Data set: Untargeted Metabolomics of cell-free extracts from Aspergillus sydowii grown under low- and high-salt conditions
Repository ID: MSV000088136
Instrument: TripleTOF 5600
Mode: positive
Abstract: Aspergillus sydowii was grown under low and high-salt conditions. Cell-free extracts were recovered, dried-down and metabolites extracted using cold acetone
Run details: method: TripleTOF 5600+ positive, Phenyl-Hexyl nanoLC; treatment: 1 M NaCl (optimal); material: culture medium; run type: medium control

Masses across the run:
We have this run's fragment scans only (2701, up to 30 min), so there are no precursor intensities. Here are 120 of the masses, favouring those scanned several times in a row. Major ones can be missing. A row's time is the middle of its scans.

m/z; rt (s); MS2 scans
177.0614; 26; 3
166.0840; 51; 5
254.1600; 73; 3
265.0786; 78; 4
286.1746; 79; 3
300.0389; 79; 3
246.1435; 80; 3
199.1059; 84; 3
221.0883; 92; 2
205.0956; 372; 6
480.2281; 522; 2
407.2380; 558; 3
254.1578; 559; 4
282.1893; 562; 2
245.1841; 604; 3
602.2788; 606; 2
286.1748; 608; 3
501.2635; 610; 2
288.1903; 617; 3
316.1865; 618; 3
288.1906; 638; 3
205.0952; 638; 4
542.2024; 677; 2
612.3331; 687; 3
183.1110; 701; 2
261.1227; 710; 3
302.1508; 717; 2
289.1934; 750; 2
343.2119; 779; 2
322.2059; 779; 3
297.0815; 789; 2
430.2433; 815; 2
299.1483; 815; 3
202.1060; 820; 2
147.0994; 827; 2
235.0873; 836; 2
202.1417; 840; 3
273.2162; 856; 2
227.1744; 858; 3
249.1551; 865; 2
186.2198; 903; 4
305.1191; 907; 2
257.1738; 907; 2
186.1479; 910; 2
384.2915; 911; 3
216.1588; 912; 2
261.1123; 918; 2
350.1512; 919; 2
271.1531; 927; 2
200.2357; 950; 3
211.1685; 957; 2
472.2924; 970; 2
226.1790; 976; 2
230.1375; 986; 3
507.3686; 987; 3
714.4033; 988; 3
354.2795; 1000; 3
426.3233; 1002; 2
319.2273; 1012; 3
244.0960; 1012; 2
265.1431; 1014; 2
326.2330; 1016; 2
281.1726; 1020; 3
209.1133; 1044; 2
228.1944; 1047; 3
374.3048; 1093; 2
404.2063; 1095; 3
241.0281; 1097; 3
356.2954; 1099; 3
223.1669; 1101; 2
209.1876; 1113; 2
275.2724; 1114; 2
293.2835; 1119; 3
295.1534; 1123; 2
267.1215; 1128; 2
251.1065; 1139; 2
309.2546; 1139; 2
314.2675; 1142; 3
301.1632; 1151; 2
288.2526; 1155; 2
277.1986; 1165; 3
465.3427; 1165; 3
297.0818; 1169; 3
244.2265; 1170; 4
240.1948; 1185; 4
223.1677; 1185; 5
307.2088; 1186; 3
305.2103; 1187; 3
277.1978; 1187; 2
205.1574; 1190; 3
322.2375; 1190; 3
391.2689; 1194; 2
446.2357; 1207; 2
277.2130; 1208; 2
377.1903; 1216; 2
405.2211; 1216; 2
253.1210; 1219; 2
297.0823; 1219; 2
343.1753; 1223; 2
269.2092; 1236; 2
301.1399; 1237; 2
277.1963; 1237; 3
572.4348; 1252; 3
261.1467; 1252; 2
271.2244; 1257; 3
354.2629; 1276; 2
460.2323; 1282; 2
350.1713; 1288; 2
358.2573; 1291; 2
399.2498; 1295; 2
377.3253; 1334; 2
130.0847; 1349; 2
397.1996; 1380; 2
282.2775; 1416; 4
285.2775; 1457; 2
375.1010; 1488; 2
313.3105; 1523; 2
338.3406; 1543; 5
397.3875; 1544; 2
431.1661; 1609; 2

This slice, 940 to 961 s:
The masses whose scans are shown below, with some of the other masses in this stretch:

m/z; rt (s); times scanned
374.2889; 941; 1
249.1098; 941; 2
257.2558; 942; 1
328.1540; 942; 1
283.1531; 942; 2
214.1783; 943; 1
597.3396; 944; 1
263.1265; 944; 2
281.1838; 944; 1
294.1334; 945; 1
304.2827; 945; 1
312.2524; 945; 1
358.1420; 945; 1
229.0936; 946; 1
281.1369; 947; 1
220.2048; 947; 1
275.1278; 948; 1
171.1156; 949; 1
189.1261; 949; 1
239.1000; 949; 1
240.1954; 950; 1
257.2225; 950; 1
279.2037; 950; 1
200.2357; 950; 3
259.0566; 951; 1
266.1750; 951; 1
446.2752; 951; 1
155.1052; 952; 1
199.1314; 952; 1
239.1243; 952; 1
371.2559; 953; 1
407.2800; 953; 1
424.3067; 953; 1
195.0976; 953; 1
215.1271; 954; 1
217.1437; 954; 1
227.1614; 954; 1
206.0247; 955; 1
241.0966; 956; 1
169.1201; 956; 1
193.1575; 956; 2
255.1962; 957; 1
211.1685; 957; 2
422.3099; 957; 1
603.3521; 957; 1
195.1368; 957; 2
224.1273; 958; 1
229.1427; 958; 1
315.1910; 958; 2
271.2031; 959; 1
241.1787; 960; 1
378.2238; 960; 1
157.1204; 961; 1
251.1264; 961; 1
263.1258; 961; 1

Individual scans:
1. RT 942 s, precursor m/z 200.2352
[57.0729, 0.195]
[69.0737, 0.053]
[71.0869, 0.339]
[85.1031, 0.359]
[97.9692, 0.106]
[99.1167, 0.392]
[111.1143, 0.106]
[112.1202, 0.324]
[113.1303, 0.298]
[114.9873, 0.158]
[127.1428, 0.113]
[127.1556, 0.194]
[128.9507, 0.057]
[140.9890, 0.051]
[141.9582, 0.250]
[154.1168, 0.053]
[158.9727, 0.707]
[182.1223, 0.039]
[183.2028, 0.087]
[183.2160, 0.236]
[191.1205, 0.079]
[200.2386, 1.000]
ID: Ion formula C13H30N+; adduct and structure open.

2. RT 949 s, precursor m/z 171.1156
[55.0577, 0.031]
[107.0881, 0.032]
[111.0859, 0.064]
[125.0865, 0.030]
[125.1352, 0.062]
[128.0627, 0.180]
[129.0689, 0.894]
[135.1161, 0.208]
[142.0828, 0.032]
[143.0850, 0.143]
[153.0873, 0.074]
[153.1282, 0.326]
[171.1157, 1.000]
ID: Ion formula probably C13H15+. Another ion of the same compound would help confirm this.
Assigned peaks: 171.1157 = C13H15+ (precursor); 143.0850 = C11H11+ (C2H4 lost); 129.0689 = C10H9+ (C3H6 lost)

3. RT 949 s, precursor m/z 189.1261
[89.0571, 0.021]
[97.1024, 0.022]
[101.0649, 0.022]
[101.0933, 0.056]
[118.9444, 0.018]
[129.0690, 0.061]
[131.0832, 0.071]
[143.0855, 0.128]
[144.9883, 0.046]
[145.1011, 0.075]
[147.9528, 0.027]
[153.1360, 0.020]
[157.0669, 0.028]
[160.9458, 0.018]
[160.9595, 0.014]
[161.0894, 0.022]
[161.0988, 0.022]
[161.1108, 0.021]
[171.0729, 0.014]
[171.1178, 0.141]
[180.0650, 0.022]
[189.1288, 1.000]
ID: Ion formula probably C13H17O+.
Assigned peaks: 189.1288 = C13H17O+ (precursor); 171.1178 = C13H15+ (H2O lost); 161.0988 = C11H13O+ (C2H4 lost); 145.1011 = C11H13+ (C2H4O lost); 143.0855 = C11H11+ (C2H6O lost); 129.0690 = C10H9+ (C3H8O lost); 97.1024 = C7H13+ (C6H4O lost)

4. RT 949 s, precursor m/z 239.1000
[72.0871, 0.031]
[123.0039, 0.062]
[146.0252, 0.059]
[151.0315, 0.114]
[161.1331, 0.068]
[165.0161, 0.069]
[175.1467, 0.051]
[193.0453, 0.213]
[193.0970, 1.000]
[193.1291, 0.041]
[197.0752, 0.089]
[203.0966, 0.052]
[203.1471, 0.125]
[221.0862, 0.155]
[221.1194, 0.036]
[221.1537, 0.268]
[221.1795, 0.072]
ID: Ion formula probably C11H15N2O4+.
Assigned peaks: 193.0970 = C10H13N2O2+ (CH2O2 lost)
Ranked candidates for C11H14N2O4 [M+H]+: CC(C)C(NC(=O)c1ccc[nH]c1=O)C(=O)O: 35%; something else: 65%

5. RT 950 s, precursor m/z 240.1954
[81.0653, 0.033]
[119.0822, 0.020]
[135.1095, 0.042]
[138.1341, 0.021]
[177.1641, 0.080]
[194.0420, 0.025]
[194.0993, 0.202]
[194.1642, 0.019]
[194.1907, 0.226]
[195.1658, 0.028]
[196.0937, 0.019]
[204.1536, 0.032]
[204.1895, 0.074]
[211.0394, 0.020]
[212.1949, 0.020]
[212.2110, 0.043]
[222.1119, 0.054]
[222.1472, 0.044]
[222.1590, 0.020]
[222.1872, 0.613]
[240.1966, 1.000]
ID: Ion formula probably C14H26NO2+.
Assigned peaks: 240.1966 = C14H26NO2+ (precursor); 222.1872 = C14H24NO+ (H2O lost); 194.1907 = C13H24N+ (CH2O2 lost); 177.1641 = C13H21+ (CH5NO2 lost)

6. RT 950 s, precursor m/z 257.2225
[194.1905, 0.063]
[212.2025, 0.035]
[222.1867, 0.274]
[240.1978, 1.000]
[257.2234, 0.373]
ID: Ion formula C14H29N2O2+; adduct and structure open. Likely class: Fatty Acyls.
Assigned peaks: 257.2234 = C14H29N2O2+ (precursor); 240.1978 = C14H26NO2+ (NH3 lost); 222.1867 = C14H24NO+ (H2O + NH3 lost); 194.1905 = C13H24N+ (CH5NO2 lost)
Ranked candidates for C14H28N2O2 [M+H]+: tetradecanediamide, NC(=O)CCCCCCCCCCCCC(N)=O: 24%; something else: 76%

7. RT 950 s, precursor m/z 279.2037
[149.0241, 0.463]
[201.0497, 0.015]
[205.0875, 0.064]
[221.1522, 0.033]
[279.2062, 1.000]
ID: Ion formula C14H28N2NaO2+; adduct and structure open. Another ion of the same compound would help confirm this.

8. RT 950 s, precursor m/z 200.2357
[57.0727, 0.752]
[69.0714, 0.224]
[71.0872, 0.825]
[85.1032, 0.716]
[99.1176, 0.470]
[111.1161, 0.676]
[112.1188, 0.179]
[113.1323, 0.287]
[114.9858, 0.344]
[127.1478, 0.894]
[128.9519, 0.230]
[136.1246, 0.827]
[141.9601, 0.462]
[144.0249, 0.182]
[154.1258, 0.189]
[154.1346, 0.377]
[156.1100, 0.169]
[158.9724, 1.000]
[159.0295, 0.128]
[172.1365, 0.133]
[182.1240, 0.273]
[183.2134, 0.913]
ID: Ion formula probably C13H30N+.

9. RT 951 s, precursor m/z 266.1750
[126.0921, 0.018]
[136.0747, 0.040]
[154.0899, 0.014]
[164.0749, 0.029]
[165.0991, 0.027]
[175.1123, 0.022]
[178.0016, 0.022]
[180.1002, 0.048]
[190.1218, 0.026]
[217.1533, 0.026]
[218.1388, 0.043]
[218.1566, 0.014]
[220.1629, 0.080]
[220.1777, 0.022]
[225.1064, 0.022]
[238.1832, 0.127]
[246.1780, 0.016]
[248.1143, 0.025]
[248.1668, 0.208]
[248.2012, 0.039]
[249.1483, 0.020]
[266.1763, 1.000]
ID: Ion formula probably C15H24NO3+.
Assigned peaks: 266.1763 = C15H24NO3+ (precursor); 249.1483 = C15H21O3+ (NH3 lost); 248.1668 = C15H22NO2+ (H2O lost); 238.1832 = C14H24NO2+ (CO lost); 218.1566 = C14H20NO+ (CH4O2 lost); 190.1218 = C12H16NO+ (C3H8O2 lost); 175.1123 = C12H15O+ (C3H9NO2 lost); 136.0747 = C8H10NO+ (C7H14O2 lost); 126.0921 = C7H12NO+ (C8H12O2 lost)

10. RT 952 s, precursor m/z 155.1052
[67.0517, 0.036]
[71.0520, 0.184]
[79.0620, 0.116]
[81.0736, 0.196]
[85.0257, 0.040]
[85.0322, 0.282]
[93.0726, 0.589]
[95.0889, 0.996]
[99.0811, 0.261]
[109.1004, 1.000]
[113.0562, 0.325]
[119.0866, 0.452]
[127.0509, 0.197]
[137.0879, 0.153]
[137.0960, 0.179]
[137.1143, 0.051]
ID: Ion formula probably C9H15O2+. A better scan would help confirm this.

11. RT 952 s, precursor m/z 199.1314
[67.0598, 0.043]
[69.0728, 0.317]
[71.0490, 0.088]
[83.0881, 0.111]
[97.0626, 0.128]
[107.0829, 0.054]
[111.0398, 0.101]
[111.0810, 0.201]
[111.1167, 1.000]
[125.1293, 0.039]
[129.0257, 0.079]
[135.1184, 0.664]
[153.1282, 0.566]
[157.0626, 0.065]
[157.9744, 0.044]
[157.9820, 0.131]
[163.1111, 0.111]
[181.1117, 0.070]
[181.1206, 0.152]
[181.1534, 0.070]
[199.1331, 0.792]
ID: Ion C11H19O3+, likely [M+H]+ of C11H18O3; structure open.
Assigned peaks: 199.1331 = C11H19O3+ (precursor); 163.1111 = C11H15O+ (2 H2O lost); 153.1282 = C10H17O+ (CH2O2 lost); 135.1184 = C10H15+ (CH2O2 + H2O lost); 111.1167 = C8H15+ (C3H4O3 lost); 111.0810 = C7H11O+ (C4H8O2 lost); 71.0490 = C4H7O+ (C7H12O2 lost)

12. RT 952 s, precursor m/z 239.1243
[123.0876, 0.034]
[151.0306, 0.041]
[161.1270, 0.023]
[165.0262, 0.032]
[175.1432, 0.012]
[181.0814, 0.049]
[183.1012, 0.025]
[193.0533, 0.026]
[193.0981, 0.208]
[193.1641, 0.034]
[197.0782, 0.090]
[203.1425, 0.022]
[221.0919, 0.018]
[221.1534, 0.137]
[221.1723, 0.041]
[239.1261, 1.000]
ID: Ion formula C11H20NaO4+; adduct and structure open. Another ion of the same compound would help confirm this.

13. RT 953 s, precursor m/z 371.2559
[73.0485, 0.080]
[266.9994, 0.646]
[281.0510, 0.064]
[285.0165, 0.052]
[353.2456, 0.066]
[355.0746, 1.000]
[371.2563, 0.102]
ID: Ion formula probably C24H35O3+. May be an in-source fragment. Much of the strong signal is not assigned to this ion.

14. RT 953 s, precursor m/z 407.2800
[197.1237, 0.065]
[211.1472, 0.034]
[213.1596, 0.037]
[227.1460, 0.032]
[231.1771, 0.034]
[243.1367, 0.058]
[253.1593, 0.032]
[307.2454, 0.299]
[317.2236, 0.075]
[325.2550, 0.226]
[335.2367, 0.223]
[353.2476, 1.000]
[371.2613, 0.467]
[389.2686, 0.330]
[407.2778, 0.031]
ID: [M+H]+ of C24H38O5; best candidate, uncertain: 3-alpha-7-beta-12-keto, CC(CCC(=O)O)C1CCC2C3C(O)CC4CC(O)CCC4(C)C3CC(=O)C12C. Likely class: Steroids and steroid derivatives.
Assigned peaks: 407.2778 = C24H39O5+ (precursor); 389.2686 = C24H37O4+ (H2O lost); 371.2613 = C24H35O3+ (2 H2O lost); 353.2476 = C24H33O2+ (3 H2O lost); 335.2367 = C24H31O+; 325.2550 = C23H33O+; 307.2454 = C23H31+
Ranked candidates for C24H38O5 [M+H]+: 3-alpha-7-beta-12-keto, CC(CCC(=O)O)C1CCC2C3C(O)CC4CC(O)CCC4(C)C3CC(=O)C12C: 52%; 3alpha,12beta-Dihydroxy-11-oxo-5beta-cholan-24-oic Acid, CC(CCC(=O)O)C1CCC2C3CCC4CC(O)CCC4(C)C3C(=O)C(O)C12C: 4%; 3alpha,9alpha-Dihydroxy-11-oxo-5beta-cholan-24-oic Acid, CC(CCC(=O)O)C1CCC2C3CCC4CC(O)CCC4(C)C3(O)C(=O)CC12C: 3%; CC(CCC(=O)O)C1CCC2C3C(O)C(=O)C4CC(O)CCC4(C)C3CCC12C: 3%; something else: 38%

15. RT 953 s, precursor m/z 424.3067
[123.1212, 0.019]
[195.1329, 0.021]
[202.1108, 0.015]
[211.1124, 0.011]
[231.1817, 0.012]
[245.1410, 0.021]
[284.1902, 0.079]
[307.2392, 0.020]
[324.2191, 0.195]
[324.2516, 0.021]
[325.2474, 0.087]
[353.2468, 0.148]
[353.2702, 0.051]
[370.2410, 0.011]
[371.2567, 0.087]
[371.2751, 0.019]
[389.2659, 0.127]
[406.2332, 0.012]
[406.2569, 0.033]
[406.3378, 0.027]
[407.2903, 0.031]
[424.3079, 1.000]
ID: Appears at about the same time as scan 14, and the two masses fit one molecule, C24H38O5, as [M+H]+ there and [M+NH4]+ here. So this ion is probably C24H42NO5+.
Assigned peaks: 424.3079 = C24H42NO5+ (precursor); 371.2567 = C24H35O3+ (2 H2O + NH3 lost); 353.2702 = C21H37O4+ (C3H5NO lost); 353.2468 = C24H33O2+; 324.2516 = C19H34NO3+ (C5H8O2 lost); 324.2191 = C18H30NO4+ (C6H12O lost); 284.1902 = C15H26NO4+ (C9H16O lost); 245.1410 = C12H21O5+ (C12H21N lost); 211.1124 = C15H15O+; 202.1108 = C9H16NO4+

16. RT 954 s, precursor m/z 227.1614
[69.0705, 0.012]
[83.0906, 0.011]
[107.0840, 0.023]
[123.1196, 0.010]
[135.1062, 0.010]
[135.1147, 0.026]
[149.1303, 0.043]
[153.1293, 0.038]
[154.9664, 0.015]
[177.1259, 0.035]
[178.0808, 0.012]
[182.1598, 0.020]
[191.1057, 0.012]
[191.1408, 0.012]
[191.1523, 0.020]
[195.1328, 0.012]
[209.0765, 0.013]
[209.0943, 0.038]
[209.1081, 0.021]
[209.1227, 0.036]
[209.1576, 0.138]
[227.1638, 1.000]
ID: Ion formula probably C13H23O3+. A better scan would help confirm this.

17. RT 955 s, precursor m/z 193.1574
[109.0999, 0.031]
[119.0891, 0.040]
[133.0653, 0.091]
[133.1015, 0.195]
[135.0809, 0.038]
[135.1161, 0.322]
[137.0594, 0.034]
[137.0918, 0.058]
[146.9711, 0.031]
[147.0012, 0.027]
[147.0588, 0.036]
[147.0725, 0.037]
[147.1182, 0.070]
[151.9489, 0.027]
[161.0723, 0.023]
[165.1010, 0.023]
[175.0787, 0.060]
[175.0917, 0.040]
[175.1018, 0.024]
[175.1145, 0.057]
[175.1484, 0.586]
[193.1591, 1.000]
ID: Ion C13H21O+, likely [M+H]+ of C13H20O; structure open. A better scan would help confirm this.
Assigned peaks: 193.1591 = C13H21O+ (precursor); 175.1484 = C13H19+ (H2O lost); 147.1182 = C11H15+ (C2H6O lost); 135.1161 = C10H15+ (C3H6O lost); 135.0809 = C9H11O+ (C4H10 lost); 133.1015 = C10H13+ (C3H8O lost); 109.0999 = C8H13+ (C5H8O lost)
Ranked candidates for C13H20O [M+H]+: beta-ionone, CC(=O)C=CC1=C(C)CCCC1(C)C: 16%; Ionone, CC(=O)C=CC1C(C)=CCCC1(C)C: 9%; 4-(4,6,6-trimethylcyclohex-3-en-1-yl)but-3-en-2-one, CC(=O)C=CC1CC=C(C)CC1(C)C: 6%; 4-(2,6,6-trimethylcyclohex-2-en-1-ylidene)butan-2-one, CC(=O)CC=C1C(C)=CCCC1(C)C: 5%; Cycloionone, CC1=CC=C2C(C)(C)CCCC2(C)O1: 3%; something else: 61%

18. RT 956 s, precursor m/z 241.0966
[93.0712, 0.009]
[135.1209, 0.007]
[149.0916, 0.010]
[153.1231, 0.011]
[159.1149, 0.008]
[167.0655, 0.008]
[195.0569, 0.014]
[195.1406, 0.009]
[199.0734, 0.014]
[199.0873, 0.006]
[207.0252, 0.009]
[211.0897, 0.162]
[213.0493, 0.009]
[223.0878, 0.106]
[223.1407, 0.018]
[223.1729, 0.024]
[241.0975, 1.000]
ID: Ion C14H13N2O2+, likely [M+H]+ of C14H12N2O2; structure open.
Assigned peaks: 241.0975 = C14H13N2O2+ (precursor); 223.0878 = C14H11N2O+ (H2O lost); 211.0897 = C13H11N2O+ (CH2O lost); 195.0569 = C12H7N2O+ (C2H6O lost); 93.0712 = C7H9+ (C7H4N2O2 lost)
Ranked candidates for C14H12N2O2 [M+H]+: 3-hydroxy-1-(9H-pyrido[3,4-b]indol-1-yl)propan-1-one, O=C(CCO)c1nccc2c1[nH]c1ccccc12 (in silico): 14%; something else: 86%

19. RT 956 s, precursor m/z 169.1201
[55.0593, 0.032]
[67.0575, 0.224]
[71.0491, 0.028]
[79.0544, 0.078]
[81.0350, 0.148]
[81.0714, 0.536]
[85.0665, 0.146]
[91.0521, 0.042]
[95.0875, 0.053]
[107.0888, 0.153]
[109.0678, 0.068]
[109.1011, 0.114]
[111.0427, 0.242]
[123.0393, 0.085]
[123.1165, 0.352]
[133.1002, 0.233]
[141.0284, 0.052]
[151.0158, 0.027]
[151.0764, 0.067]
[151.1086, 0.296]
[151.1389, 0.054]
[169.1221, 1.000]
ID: Ion formula C10H17O2+; adduct and structure open. A better scan would help confirm this.
Assigned peaks: 169.1221 = C10H17O2+ (precursor); 133.1002 = C10H13+ (2 H2O lost); 123.1165 = C9H15+ (CH2O2 lost); 111.0427 = C6H7O2+ (C4H10 lost); 109.1011 = C8H13+ (C2H4O2 lost); 95.0875 = C7H11+ (C3H6O2 lost); 85.0665 = C5H9O+ (C5H8O lost); 81.0714 = C6H9+ (C4H8O2 lost); 81.0350 = C5H5O+ (C5H12O lost); 79.0544 = C6H7+ (C4H10O2 lost); 71.0491 = C4H7O+ (C6H10O lost)

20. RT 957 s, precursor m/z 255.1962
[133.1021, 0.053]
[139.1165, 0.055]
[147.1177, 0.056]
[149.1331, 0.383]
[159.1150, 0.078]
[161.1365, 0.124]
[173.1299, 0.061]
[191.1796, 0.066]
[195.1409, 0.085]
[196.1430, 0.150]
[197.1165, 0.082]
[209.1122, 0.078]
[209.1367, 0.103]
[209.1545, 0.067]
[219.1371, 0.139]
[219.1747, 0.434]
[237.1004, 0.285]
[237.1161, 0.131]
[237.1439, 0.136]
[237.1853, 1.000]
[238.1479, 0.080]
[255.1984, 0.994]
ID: Ion formula C15H27O3+; adduct and structure open.
Assigned peaks: 255.1984 = C15H27O3+ (precursor); 237.1853 = C15H25O2+ (H2O lost); 219.1747 = C15H23O+ (2 H2O lost); 209.1545 = C13H21O2+ (C2H6O lost); 197.1165 = C11H17O3+ (C4H10 lost); 195.1409 = C12H19O2+ (C3H8O lost); 191.1796 = C14H23+ (CH2O2 + H2O lost); 149.1331 = C11H17+ (C4H10O3 lost); 133.1021 = C10H13+
Ranked candidates for C15H26O3 [M+H]+: 3,4-Dihydroxydihydroagarofuran, CC1(C)OC23CC1CCC2(C)CCC(O)C3(C)O: 14%; something else: 86%

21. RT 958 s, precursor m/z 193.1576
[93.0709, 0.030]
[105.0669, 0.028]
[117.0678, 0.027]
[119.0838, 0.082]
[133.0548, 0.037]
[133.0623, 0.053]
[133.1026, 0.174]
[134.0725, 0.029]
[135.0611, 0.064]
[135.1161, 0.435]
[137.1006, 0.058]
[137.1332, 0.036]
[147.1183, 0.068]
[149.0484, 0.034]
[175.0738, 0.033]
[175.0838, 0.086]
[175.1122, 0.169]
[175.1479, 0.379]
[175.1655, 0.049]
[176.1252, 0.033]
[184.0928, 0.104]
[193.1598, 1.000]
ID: Ion formula probably C13H21O+.
Assigned peaks: 193.1598 = C13H21O+ (precursor); 175.1479 = C13H19+ (H2O lost); 147.1183 = C11H15+ (C2H6O lost); 137.1332 = C10H17+ (C3H4O lost); 135.1161 = C10H15+ (C3H6O lost); 133.1026 = C10H13+ (C3H8O lost); 93.0709 = C7H9+ (C6H12O lost)
Ranked candidates for C13H20O [M+H]+: beta-ionone, CC(=O)C=CC1=C(C)CCCC1(C)C: 19%; Ionone, CC(=O)C=CC1C(C)=CCCC1(C)C: 9%; Cycloionone, CC1=CC=C2C(C)(C)CCCC2(C)O1: 8%; something else: 64%

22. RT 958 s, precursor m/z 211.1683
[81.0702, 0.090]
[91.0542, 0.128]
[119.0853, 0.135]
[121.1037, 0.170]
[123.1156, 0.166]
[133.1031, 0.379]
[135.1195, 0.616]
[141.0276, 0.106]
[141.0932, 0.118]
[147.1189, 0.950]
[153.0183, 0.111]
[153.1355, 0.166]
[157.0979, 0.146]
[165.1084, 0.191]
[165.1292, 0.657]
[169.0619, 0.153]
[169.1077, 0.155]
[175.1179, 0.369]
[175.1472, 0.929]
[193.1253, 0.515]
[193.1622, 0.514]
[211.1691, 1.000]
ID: Ion C13H23O2+, likely [M+H]+ of C13H22O2; structure open.
Assigned peaks: 211.1691 = C13H23O2+ (precursor); 175.1472 = C13H19+ (2 H2O lost); 165.1292 = C11H17O+ (C2H6O lost); 147.1189 = C11H15+; 141.0932 = C8H13O2+ (C5H10 lost); 133.1031 = C10H13+; 123.1156 = C9H15+ (C4H8O2 lost); 121.1037 = C9H13+ (C4H10O2 lost); 91.0542 = C7H7+; 81.0702 = C6H9+ (C7H14O2 lost)

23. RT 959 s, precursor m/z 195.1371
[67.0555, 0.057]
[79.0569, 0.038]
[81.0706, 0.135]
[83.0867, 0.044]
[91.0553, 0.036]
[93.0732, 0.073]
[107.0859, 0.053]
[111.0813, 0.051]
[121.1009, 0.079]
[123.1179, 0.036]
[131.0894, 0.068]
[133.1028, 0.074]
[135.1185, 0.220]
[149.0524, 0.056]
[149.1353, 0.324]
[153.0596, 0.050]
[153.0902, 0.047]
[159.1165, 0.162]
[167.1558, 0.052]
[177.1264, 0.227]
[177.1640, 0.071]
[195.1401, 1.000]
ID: Ion formula C12H19O2+; adduct and structure open.
Assigned peaks: 195.1401 = C12H19O2+ (precursor); 177.1264 = C12H17O+ (H2O lost); 159.1165 = C12H15+ (2 H2O lost); 153.0902 = C9H13O2+ (C3H6 lost); 135.1185 = C10H15+ (C2H4O2 lost); 133.1028 = C10H13+ (C2H6O2 lost); 123.1179 = C9H15+ (C3H4O2 lost); 121.1009 = C9H13+ (C3H6O2 lost); 111.0813 = C7H11O+ (C5H8O lost); 107.0859 = C8H11+ (C4H8O2 lost); 91.0553 = C7H7+ (C5H12O2 lost); 83.0867 = C6H11+ (C6H8O2 lost); 81.0706 = C6H9+ (C6H10O2 lost); 67.0555 = C5H7+ (C7H12O2 lost)

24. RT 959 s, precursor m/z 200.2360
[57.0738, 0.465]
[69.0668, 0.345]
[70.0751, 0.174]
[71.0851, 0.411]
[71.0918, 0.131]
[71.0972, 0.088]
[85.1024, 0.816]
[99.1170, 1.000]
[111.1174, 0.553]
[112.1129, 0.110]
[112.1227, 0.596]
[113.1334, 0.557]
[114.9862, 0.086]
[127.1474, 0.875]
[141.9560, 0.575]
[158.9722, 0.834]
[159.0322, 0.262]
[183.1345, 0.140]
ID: Ion formula C13H30N+; adduct and structure open.

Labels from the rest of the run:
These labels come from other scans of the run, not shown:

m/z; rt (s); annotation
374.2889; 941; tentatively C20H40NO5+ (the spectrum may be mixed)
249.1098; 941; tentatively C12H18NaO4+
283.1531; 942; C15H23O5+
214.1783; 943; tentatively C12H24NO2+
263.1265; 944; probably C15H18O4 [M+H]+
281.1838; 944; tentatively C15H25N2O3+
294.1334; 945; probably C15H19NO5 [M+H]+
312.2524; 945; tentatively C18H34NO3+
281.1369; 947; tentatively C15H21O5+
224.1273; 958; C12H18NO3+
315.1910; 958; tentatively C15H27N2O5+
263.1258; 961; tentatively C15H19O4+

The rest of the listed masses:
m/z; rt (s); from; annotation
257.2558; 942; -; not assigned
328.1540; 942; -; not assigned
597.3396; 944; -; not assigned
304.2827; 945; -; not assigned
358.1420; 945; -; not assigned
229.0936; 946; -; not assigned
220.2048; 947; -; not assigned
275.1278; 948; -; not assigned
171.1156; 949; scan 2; tentatively C13H15+
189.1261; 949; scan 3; tentatively C13H17O+
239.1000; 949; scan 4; tentatively C11H15N2O4+
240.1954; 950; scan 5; tentatively C14H26NO2+
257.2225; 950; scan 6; C14H29N2O2+
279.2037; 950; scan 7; probably C14H28N2NaO2+
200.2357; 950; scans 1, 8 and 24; probably C13H30N+
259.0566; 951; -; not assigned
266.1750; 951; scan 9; tentatively C15H24NO3+
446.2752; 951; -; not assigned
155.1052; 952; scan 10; tentatively C9H15O2+
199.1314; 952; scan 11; probably C11H18O3 [M+H]+
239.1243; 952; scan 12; probably C11H20NaO4+
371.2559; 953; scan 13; tentatively C24H35O3+ (the spectrum may be mixed)
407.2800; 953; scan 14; tentatively 3-alpha-7-beta-12-keto, C24H38O5 [M+H]+
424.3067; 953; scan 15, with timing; probably [M+NH4]+ of the molecule that gives 407.2800 (tentatively 3-alpha-7-beta-12-keto)
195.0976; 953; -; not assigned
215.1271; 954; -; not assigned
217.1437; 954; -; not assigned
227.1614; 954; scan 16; tentatively C13H23O3+
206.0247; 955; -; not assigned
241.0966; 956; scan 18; probably C14H12N2O2 [M+H]+
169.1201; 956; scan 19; probably C10H17O2+
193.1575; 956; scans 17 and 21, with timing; probably [M+H-H2O]+ of the molecule that gives 211.1685 (C13H22O2)
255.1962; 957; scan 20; C15H27O3+
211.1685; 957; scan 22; probably C13H22O2 [M+H]+
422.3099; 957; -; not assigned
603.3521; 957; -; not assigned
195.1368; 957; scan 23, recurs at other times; C12H19O2+ (perhaps background, or a peak's tail)
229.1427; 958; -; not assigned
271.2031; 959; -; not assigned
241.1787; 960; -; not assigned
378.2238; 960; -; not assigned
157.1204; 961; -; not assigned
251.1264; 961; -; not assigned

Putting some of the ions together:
- At 953 s, 2 masses probably come from one molecule, tentatively 3-alpha-7-beta-12-keto (C24H38O5): 407.2800 [M+H]+ and 424.3067 [M+NH4]+.
- At 957 s, 2 masses probably come from one molecule, C13H22O2: 211.1685 [M+H]+ and 193.1575 [M+H-H2O]+.